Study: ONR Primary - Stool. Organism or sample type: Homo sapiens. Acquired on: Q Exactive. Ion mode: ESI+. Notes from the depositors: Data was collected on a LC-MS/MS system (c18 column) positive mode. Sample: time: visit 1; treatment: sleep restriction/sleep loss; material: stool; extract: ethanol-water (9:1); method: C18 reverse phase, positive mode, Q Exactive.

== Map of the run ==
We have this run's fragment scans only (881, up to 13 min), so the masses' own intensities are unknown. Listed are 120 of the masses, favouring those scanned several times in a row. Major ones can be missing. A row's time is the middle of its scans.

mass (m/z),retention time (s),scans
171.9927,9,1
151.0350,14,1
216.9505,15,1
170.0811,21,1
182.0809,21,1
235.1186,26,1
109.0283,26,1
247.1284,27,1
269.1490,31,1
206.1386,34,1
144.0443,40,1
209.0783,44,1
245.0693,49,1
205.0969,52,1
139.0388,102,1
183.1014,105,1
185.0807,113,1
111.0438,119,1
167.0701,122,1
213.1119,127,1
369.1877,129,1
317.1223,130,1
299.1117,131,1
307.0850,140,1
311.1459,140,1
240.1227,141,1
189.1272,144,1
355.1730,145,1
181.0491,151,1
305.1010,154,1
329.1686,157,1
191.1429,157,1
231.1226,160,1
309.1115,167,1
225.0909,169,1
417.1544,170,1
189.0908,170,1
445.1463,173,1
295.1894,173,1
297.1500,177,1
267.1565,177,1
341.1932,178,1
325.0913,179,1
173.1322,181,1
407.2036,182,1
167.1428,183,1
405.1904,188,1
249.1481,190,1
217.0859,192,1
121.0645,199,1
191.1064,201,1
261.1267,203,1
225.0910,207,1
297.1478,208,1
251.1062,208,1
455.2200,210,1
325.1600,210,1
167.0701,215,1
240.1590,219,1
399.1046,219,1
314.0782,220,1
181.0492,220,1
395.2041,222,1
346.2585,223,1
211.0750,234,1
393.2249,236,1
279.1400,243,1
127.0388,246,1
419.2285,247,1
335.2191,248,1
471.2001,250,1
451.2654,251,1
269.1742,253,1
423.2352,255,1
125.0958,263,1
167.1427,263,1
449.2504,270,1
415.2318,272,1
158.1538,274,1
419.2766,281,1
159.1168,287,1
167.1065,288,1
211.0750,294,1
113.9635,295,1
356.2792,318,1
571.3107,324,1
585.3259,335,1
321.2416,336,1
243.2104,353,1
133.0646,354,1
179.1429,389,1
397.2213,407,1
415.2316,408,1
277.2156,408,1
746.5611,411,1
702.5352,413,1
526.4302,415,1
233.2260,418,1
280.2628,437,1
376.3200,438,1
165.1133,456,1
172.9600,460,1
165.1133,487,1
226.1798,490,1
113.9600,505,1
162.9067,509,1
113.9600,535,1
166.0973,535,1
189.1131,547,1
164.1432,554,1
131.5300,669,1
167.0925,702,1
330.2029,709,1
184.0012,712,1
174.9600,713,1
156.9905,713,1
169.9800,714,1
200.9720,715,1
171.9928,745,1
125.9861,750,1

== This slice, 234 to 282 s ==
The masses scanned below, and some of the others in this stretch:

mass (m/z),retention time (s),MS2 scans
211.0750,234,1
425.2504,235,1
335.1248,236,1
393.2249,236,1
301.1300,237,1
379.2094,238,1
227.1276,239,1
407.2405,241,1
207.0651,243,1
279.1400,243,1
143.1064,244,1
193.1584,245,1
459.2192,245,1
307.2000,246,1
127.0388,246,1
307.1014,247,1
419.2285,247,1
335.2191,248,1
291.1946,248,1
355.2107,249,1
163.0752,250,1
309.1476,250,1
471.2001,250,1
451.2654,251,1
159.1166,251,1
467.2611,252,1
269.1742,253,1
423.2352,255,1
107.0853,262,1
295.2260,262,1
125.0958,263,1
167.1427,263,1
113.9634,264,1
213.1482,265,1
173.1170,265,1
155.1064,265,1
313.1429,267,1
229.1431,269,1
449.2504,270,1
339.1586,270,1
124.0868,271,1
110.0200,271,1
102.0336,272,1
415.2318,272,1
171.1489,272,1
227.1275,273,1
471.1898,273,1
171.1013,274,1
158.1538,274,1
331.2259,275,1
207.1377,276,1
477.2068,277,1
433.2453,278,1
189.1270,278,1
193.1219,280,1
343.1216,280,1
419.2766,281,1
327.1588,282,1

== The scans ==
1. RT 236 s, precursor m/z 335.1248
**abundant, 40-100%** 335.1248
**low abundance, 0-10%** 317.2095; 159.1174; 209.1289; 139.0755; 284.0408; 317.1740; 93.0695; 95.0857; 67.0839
Best ion formula, uncertain: C16H24KO5+. Another ion of the same compound would help confirm this.

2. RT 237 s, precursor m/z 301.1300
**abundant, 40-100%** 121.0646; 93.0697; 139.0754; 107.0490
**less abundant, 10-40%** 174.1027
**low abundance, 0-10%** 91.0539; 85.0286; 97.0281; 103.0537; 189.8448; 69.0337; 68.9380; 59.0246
Tentative formulas, best first: C15H17N4O3+, score 0.24. By mass alone: 174.1027 C10H12N3+, 139.0754 C8H11O2+, 121.0646 C8H9O+, 107.0490 C7H7O+, 103.0537 C8H7+, 97.0281 C5H5O2+, 93.0697 C7H9+, 91.0539 C7H7+, 85.0286 C4H5O2+, 69.0337 C4H5O+.

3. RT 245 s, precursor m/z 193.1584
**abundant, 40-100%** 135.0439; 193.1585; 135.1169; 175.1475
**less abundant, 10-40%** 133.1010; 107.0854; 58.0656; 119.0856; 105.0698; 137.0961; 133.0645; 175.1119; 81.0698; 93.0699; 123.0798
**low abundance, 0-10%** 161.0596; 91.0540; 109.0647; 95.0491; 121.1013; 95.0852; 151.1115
C13H21O+; most likely C13H20O as [M+H]+. No structure assigned. (p = 0.77).
Peak assignments:
  81.0698: C6H9+ (C7H12O lost)
  91.0540: C7H7+ (C6H14O lost)
  93.0699: C7H9+ (C6H12O lost)
  95.0491: C6H7O+ (C7H14 lost)
  95.0852: C7H11+ (C6H10O lost)
  105.0698: C8H9+ (C5H12O lost)
  107.0854: C8H11+ (C5H10O lost)
  109.0647: C7H9O+ (C6H12 lost)
  119.0856: C9H11+ (C4H10O lost)
  121.1013: C9H13+ (C4H8O lost)
  123.0798: C8H11O+ (C5H10 lost)
  133.1010: C10H13+ (C3H8O lost)
  135.1169: C10H15+ (C3H6O lost)
  137.0961: C9H13O+ (C4H8 lost)
  151.1115: C10H15O+ (C3H6 lost)
  175.1475: C13H19+ (H2O lost)
  193.1585: precursor

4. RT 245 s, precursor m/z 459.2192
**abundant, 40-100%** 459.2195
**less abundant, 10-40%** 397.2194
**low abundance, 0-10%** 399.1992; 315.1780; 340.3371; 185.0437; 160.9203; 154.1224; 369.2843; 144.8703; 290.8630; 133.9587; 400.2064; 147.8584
Mass differences fit C2H4O2 to 399.1992. By mass alone: 154.1224 C9H16NO+.

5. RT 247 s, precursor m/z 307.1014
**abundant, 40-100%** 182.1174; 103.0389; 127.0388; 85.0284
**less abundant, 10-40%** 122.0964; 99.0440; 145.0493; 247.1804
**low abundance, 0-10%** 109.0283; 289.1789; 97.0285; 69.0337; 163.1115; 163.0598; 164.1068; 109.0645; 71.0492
Composition C12H19O9+; not identified further. This scan alone may not settle the call. (p = 0.93).
Peak assignments:
  69.0337: C4H5O+
  71.0492: C4H7O+
  85.0284: C4H5O2+
  97.0285: C5H5O2+
  99.0440: C5H7O2+
  103.0389: C4H7O3+
  109.0283: C6H5O2+ (C6H14O7 lost)
  109.0645: C7H9O+ (C5H10O8 lost)
  127.0388: C6H7O3+ (C6H12O6 lost)
  145.0493: C6H9O4+ (C6H10O5 lost)
  163.0598: C6H11O5+ (C6H8O4 lost)

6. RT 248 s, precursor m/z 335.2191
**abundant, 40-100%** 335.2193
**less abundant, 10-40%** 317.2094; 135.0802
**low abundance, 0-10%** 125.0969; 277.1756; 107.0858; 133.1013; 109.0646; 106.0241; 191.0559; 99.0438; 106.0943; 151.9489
C18H32NaO4+; most likely C18H32O4 as [M+Na]+. No structure assigned. This scan alone may not settle the call. (p = 0.91).
Peak assignments:
  99.0438: C5H7O2+
  107.0858: C8H11+
  109.0646: C7H9O+
  125.0969: C8H13O+
  133.1013: C10H13+
  135.0802: C9H11O+
  317.2094: C18H30NaO3+ (H2O lost)
  335.2193: precursor

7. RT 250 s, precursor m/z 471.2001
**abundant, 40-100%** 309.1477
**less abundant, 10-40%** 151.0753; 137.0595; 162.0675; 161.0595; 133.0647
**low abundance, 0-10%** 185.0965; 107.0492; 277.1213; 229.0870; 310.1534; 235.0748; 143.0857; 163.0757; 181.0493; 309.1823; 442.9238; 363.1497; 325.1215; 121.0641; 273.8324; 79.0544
Best ion formula, uncertain: C26H31O8+. (p = 0.75).
Peak assignments:
  79.0544: C6H7+
  107.0492: C7H7O+
  121.0641: C8H9O+
  133.0647: C9H9O+
  137.0595: C8H9O2+
  143.0857: C11H11+
  151.0753: C9H11O2+
  161.0595: C10H9O2+
  162.0675: C10H10O2+•
  163.0757: C10H11O2+
  181.0493: C9H9O4+
  185.0965: C13H13O+
  235.0748: C16H11O2+
  277.1213: C19H17O2+ (C7H14O6 lost)
  309.1477: C20H21O3+ (C6H10O5 lost)
  325.1215: C23H17O2+

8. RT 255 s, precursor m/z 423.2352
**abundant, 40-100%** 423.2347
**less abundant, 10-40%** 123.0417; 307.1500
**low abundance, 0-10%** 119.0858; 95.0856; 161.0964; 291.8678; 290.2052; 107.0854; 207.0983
Best ion formula, uncertain: C21H36NaO7+. (p = 0.65).
Peak assignments:
  95.0856: C7H11+
  107.0854: C8H11+
  119.0858: C9H11+
  123.0417: C5H8NaO2+
  161.0964: C11H13O+
  207.0983: C10H16NaO3+
  423.2347: precursor

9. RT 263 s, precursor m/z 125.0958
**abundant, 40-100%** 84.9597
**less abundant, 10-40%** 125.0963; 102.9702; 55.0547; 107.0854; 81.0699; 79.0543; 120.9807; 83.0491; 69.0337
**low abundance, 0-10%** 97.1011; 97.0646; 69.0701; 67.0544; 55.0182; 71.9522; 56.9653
C8H13O+; most likely C8H12O as [M+H]+. No structure assigned.

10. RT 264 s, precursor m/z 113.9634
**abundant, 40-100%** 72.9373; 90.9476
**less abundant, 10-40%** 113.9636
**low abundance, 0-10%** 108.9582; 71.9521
Probably not a sample metabolite as such: iron adduct ion, FeC2H4NO+. (p = 0.97)

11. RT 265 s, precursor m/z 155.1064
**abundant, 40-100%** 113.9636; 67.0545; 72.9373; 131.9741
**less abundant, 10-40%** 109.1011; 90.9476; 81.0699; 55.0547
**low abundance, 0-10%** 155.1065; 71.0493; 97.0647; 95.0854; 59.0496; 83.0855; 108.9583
C9H15O2+; most likely C9H14O2 as [M+H]+. No structure assigned. Some main peaks are unassigned, so the spectrum may be mixed.

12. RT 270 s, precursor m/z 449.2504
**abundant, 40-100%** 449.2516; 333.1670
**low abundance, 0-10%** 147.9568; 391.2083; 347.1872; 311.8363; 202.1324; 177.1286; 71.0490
Best ion formula, uncertain: C23H38NaO7+. (p = 0.71).
Candidates for C23H38O7 [M+Na]+, with the chance of each:
  CCC(C)C(=O)OC1CC(O)CC2C=CC(C)C(CCC(O)CC(O)CC(=O)O)C21, p=17%
  something else, p=83%
Peak assignments:
  71.0490: C4H7O+
  333.1670: C17H26NaO5+ (C6H12O2 lost)
  391.2083: C20H32NaO6+ (C3H6O lost)
  449.2516: precursor

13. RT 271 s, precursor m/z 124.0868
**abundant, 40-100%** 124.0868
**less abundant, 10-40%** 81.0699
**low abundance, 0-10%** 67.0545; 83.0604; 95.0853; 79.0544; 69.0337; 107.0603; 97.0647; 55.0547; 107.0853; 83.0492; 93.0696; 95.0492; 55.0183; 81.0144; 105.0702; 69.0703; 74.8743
Composition C6H10N3+; not identified further.

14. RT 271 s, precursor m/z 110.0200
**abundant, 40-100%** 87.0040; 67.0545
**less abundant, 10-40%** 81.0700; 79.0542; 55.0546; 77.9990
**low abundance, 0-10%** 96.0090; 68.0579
Unknown.

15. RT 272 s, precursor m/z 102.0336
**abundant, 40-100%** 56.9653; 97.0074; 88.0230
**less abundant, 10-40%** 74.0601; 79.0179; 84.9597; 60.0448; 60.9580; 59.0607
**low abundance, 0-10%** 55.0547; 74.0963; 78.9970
No confident match or formula.

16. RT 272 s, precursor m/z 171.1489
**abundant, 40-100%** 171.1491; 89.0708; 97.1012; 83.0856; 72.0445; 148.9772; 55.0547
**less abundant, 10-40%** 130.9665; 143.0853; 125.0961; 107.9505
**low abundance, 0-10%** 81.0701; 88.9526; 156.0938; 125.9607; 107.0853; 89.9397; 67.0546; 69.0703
C9H19N2O+; most likely C9H18N2O as [M+H]+. No structure assigned. (p = 0.88).
Candidates for C9H18N2O [M+H]+, with the chance of each:
  3-Cyclohexyl-1,1-dimethylurea, CN(C)C(=O)NC1CCCCC1, p=21%
  something else, p=79%
Peak assignments:
  55.0547: C4H7+ (C5H12N2O lost)
  67.0546: C5H7+ (C4H12N2O lost)
  69.0703: C5H9+ (C4H10N2O lost)
  72.0445: C3H6NO+ (C6H13N lost)
  81.0701: C6H9+ (C3H10N2O lost)
  83.0856: C6H11+ (C3H8N2O lost)
  89.0708: C3H9N2O+ (C6H10 lost)
  97.1012: C7H13+ (C2H6N2O lost)
  107.0853: C8H11+
  125.0961: C8H13O+ (CH6N2 lost)
  171.1491: precursor

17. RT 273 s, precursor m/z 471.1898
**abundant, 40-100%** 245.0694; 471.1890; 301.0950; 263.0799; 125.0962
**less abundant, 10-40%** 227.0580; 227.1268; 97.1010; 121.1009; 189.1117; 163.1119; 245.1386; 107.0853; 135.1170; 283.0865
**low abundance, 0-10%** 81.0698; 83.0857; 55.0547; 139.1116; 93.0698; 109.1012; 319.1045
Tentative formulas, best first: C20H31N4O7S+, score 0.12. By mass alone: 163.1119 C11H15O+, 139.1116 C9H15O+, 135.1170 C10H15+, 125.0962 C8H13O+, 121.1009 C9H13+, 109.1012 C8H13+, 107.0853 C8H11+, 97.1010 C7H13+, 93.0698 C7H9+, 83.0857 C6H11+, 81.0698 C6H9+, 55.0547 C4H7+.

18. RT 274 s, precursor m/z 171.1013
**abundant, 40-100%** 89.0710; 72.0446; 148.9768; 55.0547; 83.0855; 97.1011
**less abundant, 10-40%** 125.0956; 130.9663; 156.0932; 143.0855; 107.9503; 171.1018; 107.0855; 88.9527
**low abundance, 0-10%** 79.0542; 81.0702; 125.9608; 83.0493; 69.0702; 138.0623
Composition C9H15O3+; not identified further. May be an in-source fragment.

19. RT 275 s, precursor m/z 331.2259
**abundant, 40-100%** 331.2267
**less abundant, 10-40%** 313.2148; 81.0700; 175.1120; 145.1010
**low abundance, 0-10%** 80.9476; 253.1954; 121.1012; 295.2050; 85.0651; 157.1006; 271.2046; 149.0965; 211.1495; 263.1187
C21H31O3+; most likely C21H30O3 as [M+H]+. No structure assigned. (p = 0.77). Class: Steroids and steroid derivatives.
Candidates for C21H30O3 [M+H]+, with the chance of each:
  7-Ketopregnenolone, CC(=O)C1CCC2C3C(=O)C=C4CC(O)CCC4(C)C3CCC12C, p=24%
  6beta-hydroxyprogesterone, CC(=O)C1CCC2C3CC(O)C4=CC(=O)CCC4(C)C3CCC12C, p=15%
  4beta,5beta-Epoxypregnane-3,20-dione, CC(=O)C1CCC2C3CCC45OC4C(=O)CCC5(C)C3CCC12C, p=9%
  CC(=O)C1CCC2C3=CC=C4CC(O)(O)CCC4(C)C3CCC12C, p=5%
  something else, p=47%
Peak assignments:
  81.0700: C6H9+
  85.0651: C5H9O+
  121.1012: C9H13+
  145.1010: C11H13+ (C10H18O3 lost)
  149.0965: C10H13O+ (C11H18O2 lost)
  157.1006: C12H13+ (C9H18O3 lost)
  175.1120: C12H15O+ (C9H16O2 lost)
  253.1954: C19H25+ (C2H6O3 lost)
  271.2046: C19H27O+ (C2H4O2 lost)
  295.2050: C21H27O+ (2 H2O lost)
  331.2267: precursor

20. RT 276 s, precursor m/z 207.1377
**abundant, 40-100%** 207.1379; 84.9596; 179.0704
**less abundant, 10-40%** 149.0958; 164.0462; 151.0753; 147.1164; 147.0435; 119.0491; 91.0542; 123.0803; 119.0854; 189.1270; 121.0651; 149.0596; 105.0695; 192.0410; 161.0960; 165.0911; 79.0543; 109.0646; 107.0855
Composition C13H19O2+; not identified further. (p = 0.99).
Peak assignments:
  79.0543: C6H7+ (C7H12O2 lost)
  91.0542: C7H7+ (C6H12O2 lost)
  105.0695: C8H9+ (C5H10O2 lost)
  107.0855: C8H11+ (C5H8O2 lost)
  109.0646: C7H9O+ (C6H10O lost)
  119.0491: C8H7O+ (C5H12O lost)
  119.0854: C9H11+ (C4H8O2 lost)
  121.0651: C8H9O+ (C5H10O lost)
  123.0803: C8H11O+ (C5H8O lost)
  147.1164: C11H15+ (C2H4O2 lost)
  149.0596: C9H9O2+ (C4H10 lost)
  149.0958: C10H13O+ (C3H6O lost)
  151.0753: C9H11O2+ (C4H8 lost)
  161.0960: C11H13O+ (C2H6O lost)
  165.0911: C10H13O2+ (C3H6 lost)
  189.1270: C13H17O+ (H2O lost)
  207.1379: precursor

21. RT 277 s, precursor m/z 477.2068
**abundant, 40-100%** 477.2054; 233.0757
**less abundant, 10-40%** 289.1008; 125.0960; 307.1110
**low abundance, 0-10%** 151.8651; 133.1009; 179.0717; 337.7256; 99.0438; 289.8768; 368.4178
By mass alone: 133.1009 C10H13+, 125.0960 C8H13O+, 99.0438 C5H7O2+.

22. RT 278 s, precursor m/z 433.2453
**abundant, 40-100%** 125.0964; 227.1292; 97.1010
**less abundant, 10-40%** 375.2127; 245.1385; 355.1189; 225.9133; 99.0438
By mass alone: 125.0964 C8H13O+, 99.0438 C5H7O2+, 97.1010 C7H13+.

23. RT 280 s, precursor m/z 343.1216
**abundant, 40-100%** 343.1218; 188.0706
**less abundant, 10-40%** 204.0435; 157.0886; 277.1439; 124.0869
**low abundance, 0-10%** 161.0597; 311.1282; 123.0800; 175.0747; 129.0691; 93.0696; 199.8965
Tentative formulas, best first: C17H19N4O2S+, score 0.68. Top candidate: [M+H]+ of C17H18N4O2S. Assuming C17H19N4O2S+: assigned ions: 277.1439 C17H17N4+, 188.0706 C11H10NO2+, 175.0747 C11H11O2+, 161.0597 C10H9O2+, 129.0691 C10H9+, 124.0869 C6H10N3+, 123.0800 C8H11O+, 93.0696 C7H9+.

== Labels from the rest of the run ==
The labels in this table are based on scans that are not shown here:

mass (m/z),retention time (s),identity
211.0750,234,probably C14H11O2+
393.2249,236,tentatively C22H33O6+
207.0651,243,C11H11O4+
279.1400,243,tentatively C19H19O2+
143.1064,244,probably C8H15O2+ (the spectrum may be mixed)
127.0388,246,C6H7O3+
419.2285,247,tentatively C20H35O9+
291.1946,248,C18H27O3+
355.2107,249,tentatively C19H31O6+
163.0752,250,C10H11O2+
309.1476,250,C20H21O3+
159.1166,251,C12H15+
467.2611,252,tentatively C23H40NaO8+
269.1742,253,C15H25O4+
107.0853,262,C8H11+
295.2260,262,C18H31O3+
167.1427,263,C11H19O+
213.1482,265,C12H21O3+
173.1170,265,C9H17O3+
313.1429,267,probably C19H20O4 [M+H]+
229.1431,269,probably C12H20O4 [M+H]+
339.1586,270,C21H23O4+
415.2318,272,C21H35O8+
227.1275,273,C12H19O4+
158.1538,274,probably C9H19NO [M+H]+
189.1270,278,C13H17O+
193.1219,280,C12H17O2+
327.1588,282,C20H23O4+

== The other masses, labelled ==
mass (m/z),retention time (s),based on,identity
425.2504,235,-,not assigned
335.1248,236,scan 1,tentatively C16H24KO5+
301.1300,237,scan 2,not assigned
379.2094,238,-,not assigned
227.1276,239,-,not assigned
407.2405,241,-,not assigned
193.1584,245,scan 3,probably C13H20O [M+H]+
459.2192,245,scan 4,not assigned
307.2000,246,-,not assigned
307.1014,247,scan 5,probably C12H19O9+
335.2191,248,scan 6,probably C18H32O4 [M+Na]+
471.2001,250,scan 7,tentatively C26H31O8+
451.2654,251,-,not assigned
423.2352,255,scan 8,tentatively C21H36NaO7+
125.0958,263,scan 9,probably C8H12O [M+H]+
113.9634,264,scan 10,probably an iron adduct ion
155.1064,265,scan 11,probably C9H14O2 [M+H]+ (the spectrum may be mixed)
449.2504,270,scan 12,tentatively C23H38NaO7+
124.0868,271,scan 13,probably C6H10N3+
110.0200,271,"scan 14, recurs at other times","not assigned (perhaps background, or a peak's tail)"
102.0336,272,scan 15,not assigned
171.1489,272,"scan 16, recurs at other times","probably C9H18N2O [M+H]+ (perhaps background, or a peak's tail)"
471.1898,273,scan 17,not assigned
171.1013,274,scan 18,probably C9H15O3+
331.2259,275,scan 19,probably C21H30O3 [M+H]+
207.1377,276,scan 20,C13H19O2+
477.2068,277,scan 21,not assigned
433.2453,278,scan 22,not assigned
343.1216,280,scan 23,not assigned
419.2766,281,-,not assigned